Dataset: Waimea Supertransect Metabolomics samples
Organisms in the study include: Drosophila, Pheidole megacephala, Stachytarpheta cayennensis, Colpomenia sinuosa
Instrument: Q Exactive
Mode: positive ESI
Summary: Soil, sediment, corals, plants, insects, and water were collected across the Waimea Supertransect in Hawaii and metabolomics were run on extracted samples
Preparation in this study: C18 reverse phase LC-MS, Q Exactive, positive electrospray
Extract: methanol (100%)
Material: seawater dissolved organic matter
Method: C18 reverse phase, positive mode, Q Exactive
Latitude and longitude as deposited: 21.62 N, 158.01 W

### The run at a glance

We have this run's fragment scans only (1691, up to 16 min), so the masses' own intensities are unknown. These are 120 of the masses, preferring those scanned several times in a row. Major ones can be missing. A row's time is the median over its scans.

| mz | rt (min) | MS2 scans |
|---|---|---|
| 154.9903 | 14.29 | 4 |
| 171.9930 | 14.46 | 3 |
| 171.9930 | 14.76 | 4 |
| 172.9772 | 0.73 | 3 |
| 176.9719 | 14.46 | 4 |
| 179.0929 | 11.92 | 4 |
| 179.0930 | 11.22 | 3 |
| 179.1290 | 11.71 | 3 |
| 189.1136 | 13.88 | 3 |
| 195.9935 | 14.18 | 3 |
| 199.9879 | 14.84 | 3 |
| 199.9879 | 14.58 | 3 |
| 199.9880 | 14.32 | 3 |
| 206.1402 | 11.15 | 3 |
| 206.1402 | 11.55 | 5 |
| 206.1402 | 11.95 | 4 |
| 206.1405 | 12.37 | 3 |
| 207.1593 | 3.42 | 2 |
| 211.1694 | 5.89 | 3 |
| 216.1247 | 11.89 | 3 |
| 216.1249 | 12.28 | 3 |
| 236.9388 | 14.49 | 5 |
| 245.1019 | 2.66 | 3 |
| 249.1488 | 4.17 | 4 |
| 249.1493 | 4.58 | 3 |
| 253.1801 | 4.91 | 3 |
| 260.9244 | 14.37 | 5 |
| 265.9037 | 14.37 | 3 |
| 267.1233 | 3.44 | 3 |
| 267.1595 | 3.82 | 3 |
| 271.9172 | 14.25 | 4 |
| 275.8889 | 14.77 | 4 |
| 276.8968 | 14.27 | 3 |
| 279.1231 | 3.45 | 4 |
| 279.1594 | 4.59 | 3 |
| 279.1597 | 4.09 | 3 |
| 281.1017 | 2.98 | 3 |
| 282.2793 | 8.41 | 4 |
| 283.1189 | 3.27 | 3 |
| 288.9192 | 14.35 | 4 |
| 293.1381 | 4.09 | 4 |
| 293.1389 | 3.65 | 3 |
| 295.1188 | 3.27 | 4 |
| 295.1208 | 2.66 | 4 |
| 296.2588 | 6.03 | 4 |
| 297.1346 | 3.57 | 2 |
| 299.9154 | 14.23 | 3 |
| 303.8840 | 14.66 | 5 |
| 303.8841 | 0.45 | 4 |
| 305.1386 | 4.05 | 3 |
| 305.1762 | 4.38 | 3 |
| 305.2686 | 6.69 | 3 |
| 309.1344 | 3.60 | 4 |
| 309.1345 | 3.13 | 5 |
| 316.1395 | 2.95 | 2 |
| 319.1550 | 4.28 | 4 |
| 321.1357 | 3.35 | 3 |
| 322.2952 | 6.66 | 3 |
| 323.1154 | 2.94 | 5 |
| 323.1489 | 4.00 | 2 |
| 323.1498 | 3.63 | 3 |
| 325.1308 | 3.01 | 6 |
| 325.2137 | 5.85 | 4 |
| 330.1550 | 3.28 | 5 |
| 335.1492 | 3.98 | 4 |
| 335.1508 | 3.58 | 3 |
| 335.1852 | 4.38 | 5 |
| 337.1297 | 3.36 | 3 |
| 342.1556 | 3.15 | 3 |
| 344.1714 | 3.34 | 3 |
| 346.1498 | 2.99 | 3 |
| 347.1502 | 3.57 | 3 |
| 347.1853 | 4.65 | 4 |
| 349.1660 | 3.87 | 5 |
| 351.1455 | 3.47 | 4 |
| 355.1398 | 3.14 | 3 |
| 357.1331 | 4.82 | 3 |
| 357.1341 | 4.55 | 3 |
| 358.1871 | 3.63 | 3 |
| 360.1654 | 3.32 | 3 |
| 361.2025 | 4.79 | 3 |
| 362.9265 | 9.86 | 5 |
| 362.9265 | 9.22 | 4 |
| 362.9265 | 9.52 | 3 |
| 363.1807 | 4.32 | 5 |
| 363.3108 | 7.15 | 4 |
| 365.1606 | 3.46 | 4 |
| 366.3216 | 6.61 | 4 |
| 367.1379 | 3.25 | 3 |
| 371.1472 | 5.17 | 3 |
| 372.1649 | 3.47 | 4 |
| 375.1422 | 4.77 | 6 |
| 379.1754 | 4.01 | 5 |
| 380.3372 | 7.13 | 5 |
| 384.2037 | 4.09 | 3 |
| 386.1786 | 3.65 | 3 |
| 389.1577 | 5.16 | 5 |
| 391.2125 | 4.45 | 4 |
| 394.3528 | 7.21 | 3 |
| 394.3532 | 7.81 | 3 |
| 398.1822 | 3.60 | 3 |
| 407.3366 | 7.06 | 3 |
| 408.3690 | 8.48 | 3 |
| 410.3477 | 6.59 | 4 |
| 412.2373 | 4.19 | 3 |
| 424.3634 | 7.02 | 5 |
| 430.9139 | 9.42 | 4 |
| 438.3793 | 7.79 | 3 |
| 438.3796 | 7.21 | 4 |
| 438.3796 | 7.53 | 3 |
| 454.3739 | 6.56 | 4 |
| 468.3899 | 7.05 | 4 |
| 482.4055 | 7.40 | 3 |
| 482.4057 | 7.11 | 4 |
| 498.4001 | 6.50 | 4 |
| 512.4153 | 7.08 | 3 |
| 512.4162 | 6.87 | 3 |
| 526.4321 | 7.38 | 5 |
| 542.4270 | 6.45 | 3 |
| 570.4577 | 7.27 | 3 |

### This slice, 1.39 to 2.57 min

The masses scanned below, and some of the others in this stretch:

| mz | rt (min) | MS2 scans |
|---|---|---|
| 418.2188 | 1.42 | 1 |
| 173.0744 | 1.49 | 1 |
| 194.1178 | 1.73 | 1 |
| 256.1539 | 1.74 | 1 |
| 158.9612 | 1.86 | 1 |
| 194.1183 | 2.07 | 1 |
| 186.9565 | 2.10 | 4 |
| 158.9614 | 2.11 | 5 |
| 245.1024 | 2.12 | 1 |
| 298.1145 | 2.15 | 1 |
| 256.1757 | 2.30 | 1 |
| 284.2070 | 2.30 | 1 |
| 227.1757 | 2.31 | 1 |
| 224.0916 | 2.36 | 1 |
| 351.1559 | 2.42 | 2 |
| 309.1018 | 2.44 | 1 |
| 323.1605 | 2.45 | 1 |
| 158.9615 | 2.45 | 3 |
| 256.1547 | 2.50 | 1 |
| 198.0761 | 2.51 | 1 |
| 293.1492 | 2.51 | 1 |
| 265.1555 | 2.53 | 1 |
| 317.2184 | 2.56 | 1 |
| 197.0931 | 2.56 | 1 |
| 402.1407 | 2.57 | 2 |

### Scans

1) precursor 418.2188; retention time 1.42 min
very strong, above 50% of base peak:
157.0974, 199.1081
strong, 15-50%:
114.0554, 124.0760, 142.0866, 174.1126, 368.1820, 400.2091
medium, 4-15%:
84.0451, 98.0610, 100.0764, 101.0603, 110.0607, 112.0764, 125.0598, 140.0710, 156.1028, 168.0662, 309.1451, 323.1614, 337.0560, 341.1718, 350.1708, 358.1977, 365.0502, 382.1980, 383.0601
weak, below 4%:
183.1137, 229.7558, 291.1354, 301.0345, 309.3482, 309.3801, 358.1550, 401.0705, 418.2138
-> Ion formula probably C18H32N3O8+. Confidence 0.87.
Assigned peaks: m/z 400.2091 C18H30N3O7+ loss of H2O; m/z 382.1980 C18H28N3O6+ loss of 2 H2O; m/z 368.1820 C17H26N3O6+; m/z 358.1977 C16H28N3O6+ loss of C2H4O2; m/z 350.1708 C17H24N3O5+; m/z 341.1718 C16H25N2O6+ loss of C2H7NO2; m/z 323.1614 C16H23N2O5+; m/z 309.1451 C15H21N2O5+; m/z 199.1081 C9H15N2O3+; m/z 174.1126 C8H16NO3+; m/z 168.0662 C8H10NO3+; m/z 157.0974 C7H13N2O2+; m/z 156.1028 C8H14NO2+; m/z 142.0866 C7H12NO2+; m/z 140.0710 C7H10NO2+; m/z 125.0598 C7H9O2+; m/z 124.0760 C7H10NO+; m/z 114.0554 C5H8NO2+; m/z 112.0764 C6H10NO+; m/z 110.0607 C6H8NO+; m/z 101.0603 C5H9O2+; m/z 100.0764 C5H10NO+; m/z 98.0610 C5H8NO+; m/z 84.0451 C4H6NO+

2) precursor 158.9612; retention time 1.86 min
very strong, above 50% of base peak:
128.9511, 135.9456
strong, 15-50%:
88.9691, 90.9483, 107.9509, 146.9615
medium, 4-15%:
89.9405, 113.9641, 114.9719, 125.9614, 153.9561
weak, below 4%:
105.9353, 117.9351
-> Reads as inorganic or metal-containing ion. Confidence 0.80.

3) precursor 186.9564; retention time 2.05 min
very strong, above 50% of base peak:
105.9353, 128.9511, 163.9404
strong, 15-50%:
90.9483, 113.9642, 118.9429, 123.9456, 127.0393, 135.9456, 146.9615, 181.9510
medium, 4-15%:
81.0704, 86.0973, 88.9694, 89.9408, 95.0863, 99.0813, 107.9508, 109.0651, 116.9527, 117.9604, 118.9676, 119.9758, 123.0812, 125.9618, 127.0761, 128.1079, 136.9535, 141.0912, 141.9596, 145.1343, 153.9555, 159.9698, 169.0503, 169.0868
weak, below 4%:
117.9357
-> Reads as inorganic or metal-containing ion. Confidence 0.80.

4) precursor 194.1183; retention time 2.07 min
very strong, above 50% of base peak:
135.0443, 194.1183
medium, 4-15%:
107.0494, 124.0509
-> Ion formula probably C11H16NO2+. Confidence 0.79.
Assigned peaks: m/z 194.1183 precursor; m/z 135.0443 C8H7O2+ loss of C3H9N; m/z 107.0494 C7H7O+ loss of C4H9NO

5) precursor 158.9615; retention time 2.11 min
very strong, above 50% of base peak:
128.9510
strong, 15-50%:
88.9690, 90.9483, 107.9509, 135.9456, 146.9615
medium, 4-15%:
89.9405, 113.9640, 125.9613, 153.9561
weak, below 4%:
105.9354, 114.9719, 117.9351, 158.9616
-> Reads as salt cluster ion. Confidence 0.80.

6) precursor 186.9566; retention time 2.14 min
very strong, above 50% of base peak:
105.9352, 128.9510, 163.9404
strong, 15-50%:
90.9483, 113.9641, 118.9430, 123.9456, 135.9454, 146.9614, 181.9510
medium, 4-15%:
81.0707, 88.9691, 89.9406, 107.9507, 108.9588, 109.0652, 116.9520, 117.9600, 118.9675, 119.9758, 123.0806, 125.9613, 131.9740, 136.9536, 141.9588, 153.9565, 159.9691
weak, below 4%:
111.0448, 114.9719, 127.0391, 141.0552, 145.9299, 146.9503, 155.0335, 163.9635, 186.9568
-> Reads as inorganic or metal-containing ion. Confidence 0.80.

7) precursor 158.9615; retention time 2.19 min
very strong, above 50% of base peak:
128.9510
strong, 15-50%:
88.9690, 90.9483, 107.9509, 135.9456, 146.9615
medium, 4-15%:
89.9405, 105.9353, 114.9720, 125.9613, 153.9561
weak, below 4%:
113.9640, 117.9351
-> Reads as salt cluster ion. Confidence 0.80.

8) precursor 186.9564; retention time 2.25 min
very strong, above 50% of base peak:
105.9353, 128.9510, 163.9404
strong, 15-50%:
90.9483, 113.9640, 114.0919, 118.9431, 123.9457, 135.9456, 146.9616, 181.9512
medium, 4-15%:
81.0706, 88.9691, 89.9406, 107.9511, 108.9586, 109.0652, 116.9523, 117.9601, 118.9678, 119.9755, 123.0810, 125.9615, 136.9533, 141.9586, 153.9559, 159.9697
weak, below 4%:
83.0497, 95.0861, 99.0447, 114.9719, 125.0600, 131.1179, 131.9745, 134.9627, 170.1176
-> Reads as inorganic or metal-containing ion. Confidence 0.80.

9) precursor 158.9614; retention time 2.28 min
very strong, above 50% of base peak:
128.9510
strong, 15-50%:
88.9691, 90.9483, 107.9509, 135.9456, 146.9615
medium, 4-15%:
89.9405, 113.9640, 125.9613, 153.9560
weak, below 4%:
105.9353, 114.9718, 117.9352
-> Reads as salt cluster ion. Confidence 0.80.

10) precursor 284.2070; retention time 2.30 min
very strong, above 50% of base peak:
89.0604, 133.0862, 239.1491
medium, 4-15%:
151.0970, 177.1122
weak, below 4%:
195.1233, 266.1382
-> [M+NH4]+ of C12H26O6; best candidate, uncertain: 3,6,9,12,15-Pentaoxaheptadecan-1-ol, CCOCCOCCOCCOCCOCCO. Confidence 0.55. Class: Organooxygen compounds.
Assigned peaks: m/z 239.1491 C10H23O6+ loss of C2H7N; m/z 151.0970 C6H15O4+; m/z 133.0862 C6H13O3+; m/z 89.0604 C4H9O2+
Structure candidates for C12H26O6 [M+NH4]+, most likely first: 3,6,9,12,15-Pentaoxaheptadecan-1-ol, CCOCCOCCOCCOCCOCCO: 0.55; something else: 0.45

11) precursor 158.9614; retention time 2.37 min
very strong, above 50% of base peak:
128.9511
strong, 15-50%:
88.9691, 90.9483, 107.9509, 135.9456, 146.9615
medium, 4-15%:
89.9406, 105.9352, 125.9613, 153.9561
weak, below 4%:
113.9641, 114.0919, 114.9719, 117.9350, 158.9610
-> Reads as salt cluster ion. Confidence 0.80.

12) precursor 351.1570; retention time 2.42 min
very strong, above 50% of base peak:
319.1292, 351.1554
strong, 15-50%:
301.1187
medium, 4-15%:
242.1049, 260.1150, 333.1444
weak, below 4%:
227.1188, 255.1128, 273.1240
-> Likely formula C17H22N2O6 ([M+H]+, ion C17H23N2O6+). Confidence 0.87.
Assigned peaks: m/z 351.1554 precursor; m/z 333.1444 C17H21N2O5+ loss of H2O; m/z 319.1292 C16H19N2O5+ loss of CH4O; m/z 301.1187 C16H17N2O4+; m/z 260.1150 C11H18NO6+ loss of C6H5N

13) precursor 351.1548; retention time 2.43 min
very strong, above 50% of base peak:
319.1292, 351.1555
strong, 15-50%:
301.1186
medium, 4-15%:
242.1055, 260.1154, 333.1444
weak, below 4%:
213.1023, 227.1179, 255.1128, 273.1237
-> Likely formula C17H22N2O6 ([M+H]+, ion C17H23N2O6+). Confidence 0.87.
Assigned peaks: m/z 351.1555 precursor; m/z 333.1444 C17H21N2O5+ loss of H2O; m/z 319.1292 C16H19N2O5+ loss of CH4O; m/z 301.1186 C16H17N2O4+

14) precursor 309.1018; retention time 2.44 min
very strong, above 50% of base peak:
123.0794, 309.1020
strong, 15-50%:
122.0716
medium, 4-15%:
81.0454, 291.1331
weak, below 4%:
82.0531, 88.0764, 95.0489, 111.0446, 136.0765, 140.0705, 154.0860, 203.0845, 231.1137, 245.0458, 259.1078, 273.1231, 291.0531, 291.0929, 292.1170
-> Ion formula probably C13H17N4O3S+. Confidence 0.66.
Assigned peaks: m/z 309.1020 precursor; m/z 291.0929 C13H15N4O2S+ loss of H2O; m/z 123.0794 C6H9N3+•; m/z 122.0716 C6H8N3+; m/z 88.0764 C4H10NO+; m/z 81.0454 C4H5N2+
Structure candidates, most likely first: cycotiamine, CC(=C1CCOC(=O)S1)N(C=O)Cc1cnc(C)nc1N as [M+H]+: 0.30; Cc1ncc(C[n+]2csc(CCOC(=O)O)c2C)c(N)n1 as [M]+ (in silico): 0.06; something else: 0.64

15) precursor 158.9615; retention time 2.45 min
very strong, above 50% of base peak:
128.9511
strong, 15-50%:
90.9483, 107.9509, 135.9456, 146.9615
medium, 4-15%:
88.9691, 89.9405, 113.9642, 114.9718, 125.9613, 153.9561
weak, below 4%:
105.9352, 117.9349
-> Reads as salt cluster ion. Confidence 0.80.

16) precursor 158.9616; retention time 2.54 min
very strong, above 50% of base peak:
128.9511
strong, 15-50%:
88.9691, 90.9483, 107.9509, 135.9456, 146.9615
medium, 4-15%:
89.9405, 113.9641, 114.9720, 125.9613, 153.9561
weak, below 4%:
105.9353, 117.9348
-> Reads as salt cluster ion. Confidence 0.80.

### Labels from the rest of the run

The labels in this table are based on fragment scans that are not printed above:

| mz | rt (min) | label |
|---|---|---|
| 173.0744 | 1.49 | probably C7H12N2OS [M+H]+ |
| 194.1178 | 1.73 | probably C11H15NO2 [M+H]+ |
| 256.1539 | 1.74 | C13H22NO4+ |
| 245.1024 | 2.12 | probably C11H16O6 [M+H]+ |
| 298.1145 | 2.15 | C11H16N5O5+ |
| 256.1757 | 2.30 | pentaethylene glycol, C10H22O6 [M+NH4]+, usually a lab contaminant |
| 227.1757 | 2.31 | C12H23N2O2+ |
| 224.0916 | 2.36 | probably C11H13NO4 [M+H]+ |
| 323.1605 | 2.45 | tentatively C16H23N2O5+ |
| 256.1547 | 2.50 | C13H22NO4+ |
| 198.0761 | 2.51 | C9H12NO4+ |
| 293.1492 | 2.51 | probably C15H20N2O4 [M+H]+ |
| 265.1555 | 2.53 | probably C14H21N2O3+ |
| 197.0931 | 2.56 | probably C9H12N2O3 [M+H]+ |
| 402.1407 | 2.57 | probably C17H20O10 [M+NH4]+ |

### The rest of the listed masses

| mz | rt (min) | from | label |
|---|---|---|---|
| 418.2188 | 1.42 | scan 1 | tentatively C18H32N3O8+ |
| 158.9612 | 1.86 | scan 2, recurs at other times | probably an inorganic or metal-containing ion (perhaps background, or a peak's tail) |
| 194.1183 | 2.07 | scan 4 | tentatively C11H16NO2+ |
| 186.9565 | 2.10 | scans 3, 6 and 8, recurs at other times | probably an inorganic or metal-containing ion (perhaps background, or a peak's tail) |
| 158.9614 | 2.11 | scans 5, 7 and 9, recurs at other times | probably a salt cluster ion (perhaps background, or a peak's tail) |
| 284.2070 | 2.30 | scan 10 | tentatively 3,6,9,12,15-Pentaoxaheptadecan-1-ol, C12H26O6 [M+NH4]+, usually a lab contaminant |
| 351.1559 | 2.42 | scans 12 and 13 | probably C17H22N2O6 [M+H]+ |
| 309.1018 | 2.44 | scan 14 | tentatively C13H17N4O3S+ |
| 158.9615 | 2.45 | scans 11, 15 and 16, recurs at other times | probably a salt cluster ion (perhaps background, or a peak's tail) |
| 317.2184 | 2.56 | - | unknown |